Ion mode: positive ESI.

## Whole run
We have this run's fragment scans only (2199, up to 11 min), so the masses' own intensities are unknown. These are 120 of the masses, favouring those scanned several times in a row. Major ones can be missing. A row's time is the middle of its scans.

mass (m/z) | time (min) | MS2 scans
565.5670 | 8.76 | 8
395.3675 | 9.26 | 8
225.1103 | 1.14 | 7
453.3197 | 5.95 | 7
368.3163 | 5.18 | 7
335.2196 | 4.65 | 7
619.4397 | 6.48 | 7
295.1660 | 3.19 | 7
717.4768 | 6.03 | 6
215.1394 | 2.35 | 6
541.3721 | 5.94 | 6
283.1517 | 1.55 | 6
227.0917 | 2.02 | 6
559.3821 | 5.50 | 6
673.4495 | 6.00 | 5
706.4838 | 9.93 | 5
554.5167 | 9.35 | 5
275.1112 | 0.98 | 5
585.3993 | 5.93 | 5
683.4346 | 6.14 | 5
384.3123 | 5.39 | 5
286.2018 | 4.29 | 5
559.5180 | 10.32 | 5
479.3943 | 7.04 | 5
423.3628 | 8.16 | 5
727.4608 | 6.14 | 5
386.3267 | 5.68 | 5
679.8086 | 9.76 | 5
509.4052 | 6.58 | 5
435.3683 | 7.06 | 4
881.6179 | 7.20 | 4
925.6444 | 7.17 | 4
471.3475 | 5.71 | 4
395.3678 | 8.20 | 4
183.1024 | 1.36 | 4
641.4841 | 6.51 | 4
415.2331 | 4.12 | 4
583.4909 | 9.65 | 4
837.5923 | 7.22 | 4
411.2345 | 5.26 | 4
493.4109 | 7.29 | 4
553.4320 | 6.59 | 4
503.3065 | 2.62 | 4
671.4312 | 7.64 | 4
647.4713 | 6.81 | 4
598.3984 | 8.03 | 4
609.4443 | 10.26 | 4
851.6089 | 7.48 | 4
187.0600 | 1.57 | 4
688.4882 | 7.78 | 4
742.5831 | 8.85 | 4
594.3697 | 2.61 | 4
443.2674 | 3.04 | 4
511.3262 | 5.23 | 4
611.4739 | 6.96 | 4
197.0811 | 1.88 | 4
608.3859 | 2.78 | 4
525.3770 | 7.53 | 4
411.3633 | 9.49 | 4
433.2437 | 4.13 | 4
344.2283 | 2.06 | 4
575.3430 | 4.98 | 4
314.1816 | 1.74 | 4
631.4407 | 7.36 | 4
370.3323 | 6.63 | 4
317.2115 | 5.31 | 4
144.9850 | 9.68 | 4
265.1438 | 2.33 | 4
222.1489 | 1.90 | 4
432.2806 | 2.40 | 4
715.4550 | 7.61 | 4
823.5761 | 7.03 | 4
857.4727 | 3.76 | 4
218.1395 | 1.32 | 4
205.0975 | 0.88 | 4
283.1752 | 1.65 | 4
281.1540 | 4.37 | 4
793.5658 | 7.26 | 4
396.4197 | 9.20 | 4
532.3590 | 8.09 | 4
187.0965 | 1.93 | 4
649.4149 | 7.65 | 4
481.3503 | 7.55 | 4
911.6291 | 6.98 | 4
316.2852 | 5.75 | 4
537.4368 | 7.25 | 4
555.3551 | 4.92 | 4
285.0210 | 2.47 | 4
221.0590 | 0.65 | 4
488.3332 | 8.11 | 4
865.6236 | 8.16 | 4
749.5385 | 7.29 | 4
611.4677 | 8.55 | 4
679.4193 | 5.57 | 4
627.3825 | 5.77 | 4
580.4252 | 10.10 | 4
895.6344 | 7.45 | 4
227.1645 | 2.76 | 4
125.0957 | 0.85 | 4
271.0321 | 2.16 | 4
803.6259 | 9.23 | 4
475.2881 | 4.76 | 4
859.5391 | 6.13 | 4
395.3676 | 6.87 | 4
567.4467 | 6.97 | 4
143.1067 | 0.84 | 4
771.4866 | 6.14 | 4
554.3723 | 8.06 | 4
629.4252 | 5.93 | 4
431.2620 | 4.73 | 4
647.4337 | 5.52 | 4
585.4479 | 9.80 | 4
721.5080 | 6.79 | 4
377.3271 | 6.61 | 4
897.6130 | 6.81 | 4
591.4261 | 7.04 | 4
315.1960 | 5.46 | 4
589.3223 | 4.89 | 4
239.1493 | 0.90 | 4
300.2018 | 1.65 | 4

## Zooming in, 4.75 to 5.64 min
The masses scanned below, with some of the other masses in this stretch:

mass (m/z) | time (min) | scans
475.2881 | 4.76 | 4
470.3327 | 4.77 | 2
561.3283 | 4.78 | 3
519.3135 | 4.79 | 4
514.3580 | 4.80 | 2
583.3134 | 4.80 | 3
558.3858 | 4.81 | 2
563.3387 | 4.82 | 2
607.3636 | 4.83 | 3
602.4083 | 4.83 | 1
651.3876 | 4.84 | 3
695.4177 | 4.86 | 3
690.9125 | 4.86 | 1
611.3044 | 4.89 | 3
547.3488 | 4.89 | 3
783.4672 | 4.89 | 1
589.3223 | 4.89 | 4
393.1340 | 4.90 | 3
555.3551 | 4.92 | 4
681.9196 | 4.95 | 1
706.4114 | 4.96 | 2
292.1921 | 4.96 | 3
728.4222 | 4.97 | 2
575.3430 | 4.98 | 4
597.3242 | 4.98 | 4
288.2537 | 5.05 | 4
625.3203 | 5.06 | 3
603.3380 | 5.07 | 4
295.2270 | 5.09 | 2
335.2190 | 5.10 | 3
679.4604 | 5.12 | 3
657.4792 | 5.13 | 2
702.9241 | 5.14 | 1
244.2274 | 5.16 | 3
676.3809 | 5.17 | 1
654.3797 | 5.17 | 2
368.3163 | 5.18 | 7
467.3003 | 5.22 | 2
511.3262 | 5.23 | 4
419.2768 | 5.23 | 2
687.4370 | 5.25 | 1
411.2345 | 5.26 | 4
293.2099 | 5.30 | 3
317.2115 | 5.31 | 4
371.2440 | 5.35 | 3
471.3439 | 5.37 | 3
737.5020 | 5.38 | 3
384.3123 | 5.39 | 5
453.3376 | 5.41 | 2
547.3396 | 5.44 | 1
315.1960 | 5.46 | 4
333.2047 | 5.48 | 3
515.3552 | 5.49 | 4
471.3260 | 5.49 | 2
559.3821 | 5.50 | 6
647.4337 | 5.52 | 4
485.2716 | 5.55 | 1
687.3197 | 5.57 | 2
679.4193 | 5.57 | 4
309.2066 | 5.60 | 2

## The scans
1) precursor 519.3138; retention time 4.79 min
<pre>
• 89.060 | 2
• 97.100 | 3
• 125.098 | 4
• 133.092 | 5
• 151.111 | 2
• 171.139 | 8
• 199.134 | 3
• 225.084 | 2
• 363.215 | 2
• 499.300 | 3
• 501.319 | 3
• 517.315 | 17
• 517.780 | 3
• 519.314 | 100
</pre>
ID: Tentative composition C24H48NaO10+. Another ion of the same compound would help confirm this.

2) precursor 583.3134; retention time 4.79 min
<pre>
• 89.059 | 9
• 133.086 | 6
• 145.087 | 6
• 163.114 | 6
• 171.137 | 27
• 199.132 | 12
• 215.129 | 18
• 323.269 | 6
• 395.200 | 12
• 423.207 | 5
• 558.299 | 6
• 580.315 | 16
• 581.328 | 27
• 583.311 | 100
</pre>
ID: By mass alone: 133.086 C6H13O3+, 89.059 C4H9O2+. Often a marker: 133.086 (polyethylene glycol unit), 89.059 (polyethylene glycol unit); isomers are possible. No formula scored well. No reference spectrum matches.

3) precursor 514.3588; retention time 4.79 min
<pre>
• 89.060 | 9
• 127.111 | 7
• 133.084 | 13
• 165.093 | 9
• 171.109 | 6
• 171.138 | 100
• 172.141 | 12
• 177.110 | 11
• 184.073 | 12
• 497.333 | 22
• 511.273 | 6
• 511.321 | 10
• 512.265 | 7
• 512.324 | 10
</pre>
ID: Likely formula C24H48O10 ([M+NH4]+, ion C24H52NO10+). A better scan would help confirm this.
Ranked candidates for C24H48O10 [M+NH4]+:
- CCCCCCCC(=O)OCCOCCOCCOCCOCCOCCOCCOCCO 0.38
- CCCCC(CC)C(=O)OCCOCCOCCOCCOCCOCCOCCOCCO 0.21
- something else 0.41
Annotated peaks:
- 89.060: C4H9O2+
- 127.111: C8H15O+
- 171.138: C10H19O2+
- 497.333: C24H49O10+ (loss of NH3)

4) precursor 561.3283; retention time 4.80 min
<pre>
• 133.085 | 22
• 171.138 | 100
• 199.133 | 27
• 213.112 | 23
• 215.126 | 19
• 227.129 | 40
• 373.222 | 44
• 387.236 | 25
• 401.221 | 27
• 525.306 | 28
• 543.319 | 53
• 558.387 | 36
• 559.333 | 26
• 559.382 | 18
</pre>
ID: Tentative composition C28H49O11+.
Annotated peaks:
- 133.085: C6H13O3+
- 171.138: C10H19O2+
- 199.133: C11H19O3+
- 213.112: C11H17O4+
- 373.222: C19H33O7+ (loss of C9H16O4)
- 387.236: C20H35O7+ (loss of C8H14O4)
- 525.306: C28H45O9+ (loss of 2 H2O)

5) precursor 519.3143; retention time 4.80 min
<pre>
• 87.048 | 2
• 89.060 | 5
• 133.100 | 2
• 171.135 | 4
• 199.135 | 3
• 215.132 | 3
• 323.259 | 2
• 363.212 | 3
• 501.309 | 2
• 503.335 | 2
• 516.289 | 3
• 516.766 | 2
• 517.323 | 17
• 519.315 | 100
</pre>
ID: Elutes with scan 3, and the two masses fit one molecule, C24H48O10, as [M+NH4]+ there and [M+Na]+ here. So this ion is probably C24H48NaO10+.

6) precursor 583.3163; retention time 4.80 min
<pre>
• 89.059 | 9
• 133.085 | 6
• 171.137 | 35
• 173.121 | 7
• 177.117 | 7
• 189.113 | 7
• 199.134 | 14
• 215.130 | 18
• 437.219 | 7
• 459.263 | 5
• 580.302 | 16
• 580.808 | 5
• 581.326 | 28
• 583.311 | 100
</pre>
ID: By mass alone: 89.059 C4H9O2+. Often a marker: 89.059 (polyethylene glycol unit); isomers are possible. No formula scored well. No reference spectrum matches.

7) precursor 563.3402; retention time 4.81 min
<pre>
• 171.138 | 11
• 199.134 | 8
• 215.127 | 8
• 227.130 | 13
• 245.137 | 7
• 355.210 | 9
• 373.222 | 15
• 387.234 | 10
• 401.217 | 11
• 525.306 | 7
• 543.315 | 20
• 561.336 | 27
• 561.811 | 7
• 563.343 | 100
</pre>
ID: By mass alone: 171.138 C10H19O2+. No formula scored well. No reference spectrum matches.

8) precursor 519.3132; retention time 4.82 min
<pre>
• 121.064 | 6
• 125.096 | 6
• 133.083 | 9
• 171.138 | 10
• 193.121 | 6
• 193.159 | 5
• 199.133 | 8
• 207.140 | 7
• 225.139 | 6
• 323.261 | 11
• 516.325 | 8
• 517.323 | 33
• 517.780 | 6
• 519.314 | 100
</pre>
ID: Elutes with scan 3, and the two masses fit one molecule, C24H48O10, as [M+NH4]+ there and [M+Na]+ here. The ion is then C24H48NaO10+.

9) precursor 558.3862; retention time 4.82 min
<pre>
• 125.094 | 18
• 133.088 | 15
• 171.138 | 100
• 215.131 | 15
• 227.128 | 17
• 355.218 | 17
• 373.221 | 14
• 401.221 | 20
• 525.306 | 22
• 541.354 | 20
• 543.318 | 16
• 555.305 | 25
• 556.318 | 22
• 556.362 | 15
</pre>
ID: Composition C26H56NO11+; not identified further. A better scan would help confirm this.

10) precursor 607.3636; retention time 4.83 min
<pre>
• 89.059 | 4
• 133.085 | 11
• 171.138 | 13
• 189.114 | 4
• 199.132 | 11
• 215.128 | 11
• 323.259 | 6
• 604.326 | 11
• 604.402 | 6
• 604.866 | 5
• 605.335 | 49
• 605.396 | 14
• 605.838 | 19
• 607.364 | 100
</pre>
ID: By mass alone: 171.138 C10H19O2+, 89.059 C4H9O2+. No formula scored well. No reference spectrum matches.

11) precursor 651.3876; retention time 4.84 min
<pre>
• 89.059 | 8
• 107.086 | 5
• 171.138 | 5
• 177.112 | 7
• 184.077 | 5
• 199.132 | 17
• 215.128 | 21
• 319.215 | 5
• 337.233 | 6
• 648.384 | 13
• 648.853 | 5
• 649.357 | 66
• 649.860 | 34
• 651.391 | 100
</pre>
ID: By mass alone: 171.138 C10H19O2+, 107.086 C8H11+. No formula scored well. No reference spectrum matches.

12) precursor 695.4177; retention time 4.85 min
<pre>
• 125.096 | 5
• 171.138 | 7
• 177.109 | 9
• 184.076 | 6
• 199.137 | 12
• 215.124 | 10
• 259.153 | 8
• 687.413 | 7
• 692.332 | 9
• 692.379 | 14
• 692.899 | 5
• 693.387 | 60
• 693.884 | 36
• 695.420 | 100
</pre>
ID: By mass alone: 171.138 C10H19O2+, 125.096 C8H13O+. No formula scored well. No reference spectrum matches.

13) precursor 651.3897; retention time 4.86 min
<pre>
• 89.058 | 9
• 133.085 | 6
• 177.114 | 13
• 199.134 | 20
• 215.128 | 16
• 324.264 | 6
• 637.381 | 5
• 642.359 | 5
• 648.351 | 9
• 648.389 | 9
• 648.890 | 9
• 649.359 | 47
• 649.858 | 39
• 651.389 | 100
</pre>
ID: Tentative composition C36H59O8S+. A better scan would help confirm this.

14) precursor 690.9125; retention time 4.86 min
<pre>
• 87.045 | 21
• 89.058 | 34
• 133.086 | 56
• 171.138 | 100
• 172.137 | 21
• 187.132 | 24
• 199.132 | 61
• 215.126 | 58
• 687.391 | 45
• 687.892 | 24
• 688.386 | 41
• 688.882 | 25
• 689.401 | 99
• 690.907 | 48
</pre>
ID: By mass alone: 171.138 C10H19O2+, 133.086 C6H13O3+. Often a marker: 133.086 (polyethylene glycol unit); isomers are possible. No formula scored well. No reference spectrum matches.

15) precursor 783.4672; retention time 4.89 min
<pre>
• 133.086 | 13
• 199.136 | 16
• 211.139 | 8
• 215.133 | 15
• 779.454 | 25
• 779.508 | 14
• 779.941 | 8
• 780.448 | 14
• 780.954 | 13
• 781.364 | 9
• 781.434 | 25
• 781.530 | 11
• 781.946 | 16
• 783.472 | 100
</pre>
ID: By mass alone: 133.086 C6H13O3+. Often a marker: 133.086 (polyethylene glycol unit); isomers are possible. No formula scored well. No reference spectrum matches.

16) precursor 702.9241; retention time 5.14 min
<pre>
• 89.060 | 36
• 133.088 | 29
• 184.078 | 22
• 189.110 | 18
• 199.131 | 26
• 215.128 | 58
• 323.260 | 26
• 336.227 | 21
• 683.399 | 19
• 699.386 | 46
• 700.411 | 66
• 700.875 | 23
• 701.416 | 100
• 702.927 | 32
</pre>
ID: By mass alone: 89.060 C4H9O2+. Often a marker: 89.060 (polyethylene glycol unit); isomers are possible. No formula scored well. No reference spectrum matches.

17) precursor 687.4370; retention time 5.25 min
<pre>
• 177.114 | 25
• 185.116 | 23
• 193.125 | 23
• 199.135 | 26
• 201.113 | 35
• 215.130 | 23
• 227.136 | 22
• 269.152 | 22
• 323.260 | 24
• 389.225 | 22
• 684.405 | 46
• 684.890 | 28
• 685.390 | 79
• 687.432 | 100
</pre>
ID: No formula scored well. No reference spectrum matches.

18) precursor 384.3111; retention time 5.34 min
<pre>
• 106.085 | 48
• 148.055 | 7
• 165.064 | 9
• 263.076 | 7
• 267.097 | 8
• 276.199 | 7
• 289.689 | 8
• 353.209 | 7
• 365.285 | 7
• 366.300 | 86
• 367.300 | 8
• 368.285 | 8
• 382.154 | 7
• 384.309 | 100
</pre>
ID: Composition C22H42NO4+; not identified further.
Annotated peaks:
- 106.085: C4H12NO2+
- 366.300: C22H40NO3+ (loss of H2O)
- 384.309: precursor

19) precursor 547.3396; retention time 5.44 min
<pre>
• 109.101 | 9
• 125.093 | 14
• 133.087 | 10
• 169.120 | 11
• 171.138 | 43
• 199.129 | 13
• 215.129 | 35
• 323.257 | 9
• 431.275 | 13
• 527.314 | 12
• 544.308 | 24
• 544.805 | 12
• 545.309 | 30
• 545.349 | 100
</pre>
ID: By mass alone: 171.138 C10H19O2+, 109.101 C8H13+. No formula scored well. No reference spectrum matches.

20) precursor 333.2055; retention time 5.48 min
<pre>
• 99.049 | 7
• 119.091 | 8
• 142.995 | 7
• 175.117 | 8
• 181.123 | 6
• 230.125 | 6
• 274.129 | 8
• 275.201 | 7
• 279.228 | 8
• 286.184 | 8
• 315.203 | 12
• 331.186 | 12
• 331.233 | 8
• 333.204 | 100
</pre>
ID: Tentative composition C20H29O4+. A better scan would help confirm this.

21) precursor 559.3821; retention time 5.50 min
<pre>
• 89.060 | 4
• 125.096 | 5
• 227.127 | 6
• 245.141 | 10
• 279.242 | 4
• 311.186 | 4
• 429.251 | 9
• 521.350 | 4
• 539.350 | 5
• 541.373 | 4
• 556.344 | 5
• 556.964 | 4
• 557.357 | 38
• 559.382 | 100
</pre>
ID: By mass alone: 125.096 C8H13O+, 89.060 C4H9O2+. No formula scored well. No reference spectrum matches.

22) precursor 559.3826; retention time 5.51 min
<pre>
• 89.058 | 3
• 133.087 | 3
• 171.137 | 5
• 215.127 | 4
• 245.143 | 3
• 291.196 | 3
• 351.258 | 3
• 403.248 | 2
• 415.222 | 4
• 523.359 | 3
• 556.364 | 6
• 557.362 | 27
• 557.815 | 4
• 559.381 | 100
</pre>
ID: Mass differences fit 2 H2O to 523.359. No formula scored well. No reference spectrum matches.

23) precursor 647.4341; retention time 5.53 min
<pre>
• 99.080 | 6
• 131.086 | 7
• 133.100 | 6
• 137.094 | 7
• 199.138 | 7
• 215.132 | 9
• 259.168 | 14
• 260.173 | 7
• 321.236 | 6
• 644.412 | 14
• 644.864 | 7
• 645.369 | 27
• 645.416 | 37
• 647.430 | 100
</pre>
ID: By mass alone: 131.086 C10H11+, 99.080 C6H11O+. No formula scored well. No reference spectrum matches.

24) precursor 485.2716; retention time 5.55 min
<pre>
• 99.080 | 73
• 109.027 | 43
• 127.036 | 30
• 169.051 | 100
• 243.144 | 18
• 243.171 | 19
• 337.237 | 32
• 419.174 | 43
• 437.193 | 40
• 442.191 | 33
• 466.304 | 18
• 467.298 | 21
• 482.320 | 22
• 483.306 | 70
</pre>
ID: By mass alone: 99.080 C6H11O+. No formula scored well. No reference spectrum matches.

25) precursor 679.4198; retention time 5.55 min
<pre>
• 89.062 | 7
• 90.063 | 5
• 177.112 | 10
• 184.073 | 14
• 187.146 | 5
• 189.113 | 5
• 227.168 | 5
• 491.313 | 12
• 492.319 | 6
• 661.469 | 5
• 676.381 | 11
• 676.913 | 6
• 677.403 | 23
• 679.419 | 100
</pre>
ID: No formula scored well. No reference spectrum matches.

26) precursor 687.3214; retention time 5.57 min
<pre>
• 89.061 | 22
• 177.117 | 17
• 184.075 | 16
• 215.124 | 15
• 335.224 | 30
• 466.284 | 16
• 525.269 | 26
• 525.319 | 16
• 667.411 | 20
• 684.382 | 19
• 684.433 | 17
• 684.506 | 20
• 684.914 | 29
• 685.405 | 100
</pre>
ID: Mass differences fit C6H10O5 to 525.269. No formula scored well. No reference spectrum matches.

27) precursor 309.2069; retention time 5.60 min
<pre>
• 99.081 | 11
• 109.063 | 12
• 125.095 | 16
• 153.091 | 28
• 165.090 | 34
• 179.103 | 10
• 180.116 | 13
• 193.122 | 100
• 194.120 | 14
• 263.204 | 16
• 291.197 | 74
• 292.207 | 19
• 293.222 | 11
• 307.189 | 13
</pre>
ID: Tentative composition C18H29O4+.

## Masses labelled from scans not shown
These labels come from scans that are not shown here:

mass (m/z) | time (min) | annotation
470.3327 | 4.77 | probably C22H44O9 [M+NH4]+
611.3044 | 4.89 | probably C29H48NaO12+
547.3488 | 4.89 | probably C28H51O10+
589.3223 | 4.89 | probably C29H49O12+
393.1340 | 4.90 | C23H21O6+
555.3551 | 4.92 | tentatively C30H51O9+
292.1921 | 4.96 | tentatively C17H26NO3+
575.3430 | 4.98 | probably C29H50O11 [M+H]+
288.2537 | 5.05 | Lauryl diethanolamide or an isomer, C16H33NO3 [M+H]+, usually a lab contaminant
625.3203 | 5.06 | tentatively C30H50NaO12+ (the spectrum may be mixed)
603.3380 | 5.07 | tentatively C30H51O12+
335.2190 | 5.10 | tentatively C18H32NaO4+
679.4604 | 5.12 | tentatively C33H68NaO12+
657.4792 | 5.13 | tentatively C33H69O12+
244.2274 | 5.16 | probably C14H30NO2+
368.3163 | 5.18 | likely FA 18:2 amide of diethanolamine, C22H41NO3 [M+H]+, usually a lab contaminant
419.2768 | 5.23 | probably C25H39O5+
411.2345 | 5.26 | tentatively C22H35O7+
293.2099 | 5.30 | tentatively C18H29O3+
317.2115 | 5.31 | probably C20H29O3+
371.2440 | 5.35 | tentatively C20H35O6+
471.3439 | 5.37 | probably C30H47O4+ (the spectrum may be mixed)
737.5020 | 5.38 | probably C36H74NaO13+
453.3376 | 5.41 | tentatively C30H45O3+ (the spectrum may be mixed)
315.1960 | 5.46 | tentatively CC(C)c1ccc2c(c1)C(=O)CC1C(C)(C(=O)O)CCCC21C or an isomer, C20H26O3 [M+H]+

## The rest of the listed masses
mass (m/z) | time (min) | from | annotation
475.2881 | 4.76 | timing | probably [M+Na]+ of the molecule that gives 470.3327 (C22H44O9)
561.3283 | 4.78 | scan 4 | tentatively C28H49O11+
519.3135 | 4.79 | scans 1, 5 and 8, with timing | probably [M+Na]+ of the molecule that gives 514.3580 (C24H48O10)
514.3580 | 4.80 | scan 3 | probably C24H48O10 [M+NH4]+
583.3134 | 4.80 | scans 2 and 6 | unlabelled
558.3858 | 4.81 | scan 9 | probably C26H56NO11+
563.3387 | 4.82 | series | likely a PEG-type polymer or detergent, one of a series 44.026 Da apart in neutral mass
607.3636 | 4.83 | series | likely a PEG-type polymer or detergent, one of a series 44.026 Da apart in neutral mass
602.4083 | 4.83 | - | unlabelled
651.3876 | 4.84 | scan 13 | tentatively C36H59O8S+, in a PEG-type series, so probably a contaminant
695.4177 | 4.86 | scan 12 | unlabelled
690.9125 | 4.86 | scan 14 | unlabelled
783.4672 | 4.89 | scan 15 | unlabelled
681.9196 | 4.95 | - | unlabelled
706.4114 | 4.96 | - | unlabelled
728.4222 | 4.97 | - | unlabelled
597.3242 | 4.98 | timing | probably [M+Na]+ of the molecule that gives 575.3430 (C29H50O11)
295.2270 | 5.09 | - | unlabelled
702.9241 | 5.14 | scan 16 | unlabelled
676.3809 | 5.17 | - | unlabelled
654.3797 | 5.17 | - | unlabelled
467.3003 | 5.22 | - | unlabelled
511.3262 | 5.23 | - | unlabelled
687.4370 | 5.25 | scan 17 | unlabelled
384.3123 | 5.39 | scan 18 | C22H42NO4+
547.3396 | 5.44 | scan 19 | unlabelled
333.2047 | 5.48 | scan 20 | tentatively C20H29O4+
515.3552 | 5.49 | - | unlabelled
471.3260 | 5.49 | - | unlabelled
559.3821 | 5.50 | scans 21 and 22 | unlabelled
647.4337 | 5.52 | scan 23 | unlabelled
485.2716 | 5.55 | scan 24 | unlabelled
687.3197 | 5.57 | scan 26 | unlabelled
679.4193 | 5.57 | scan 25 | unlabelled
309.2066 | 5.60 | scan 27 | tentatively C18H29O4+

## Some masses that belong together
- At 4.77 min, 2 masses probably come from one molecule, C22H44O9: 470.3327 [M+NH4]+ and 475.2881 [M+Na]+.
- At 4.80 min, 2 masses probably come from one molecule, C24H48O10: 514.3580 [M+NH4]+ and 519.3135 [M+Na]+.
- At 4.98 min, 2 masses probably come from one molecule, C29H50O11: 575.3430 [M+H]+ and 597.3242 [M+Na]+.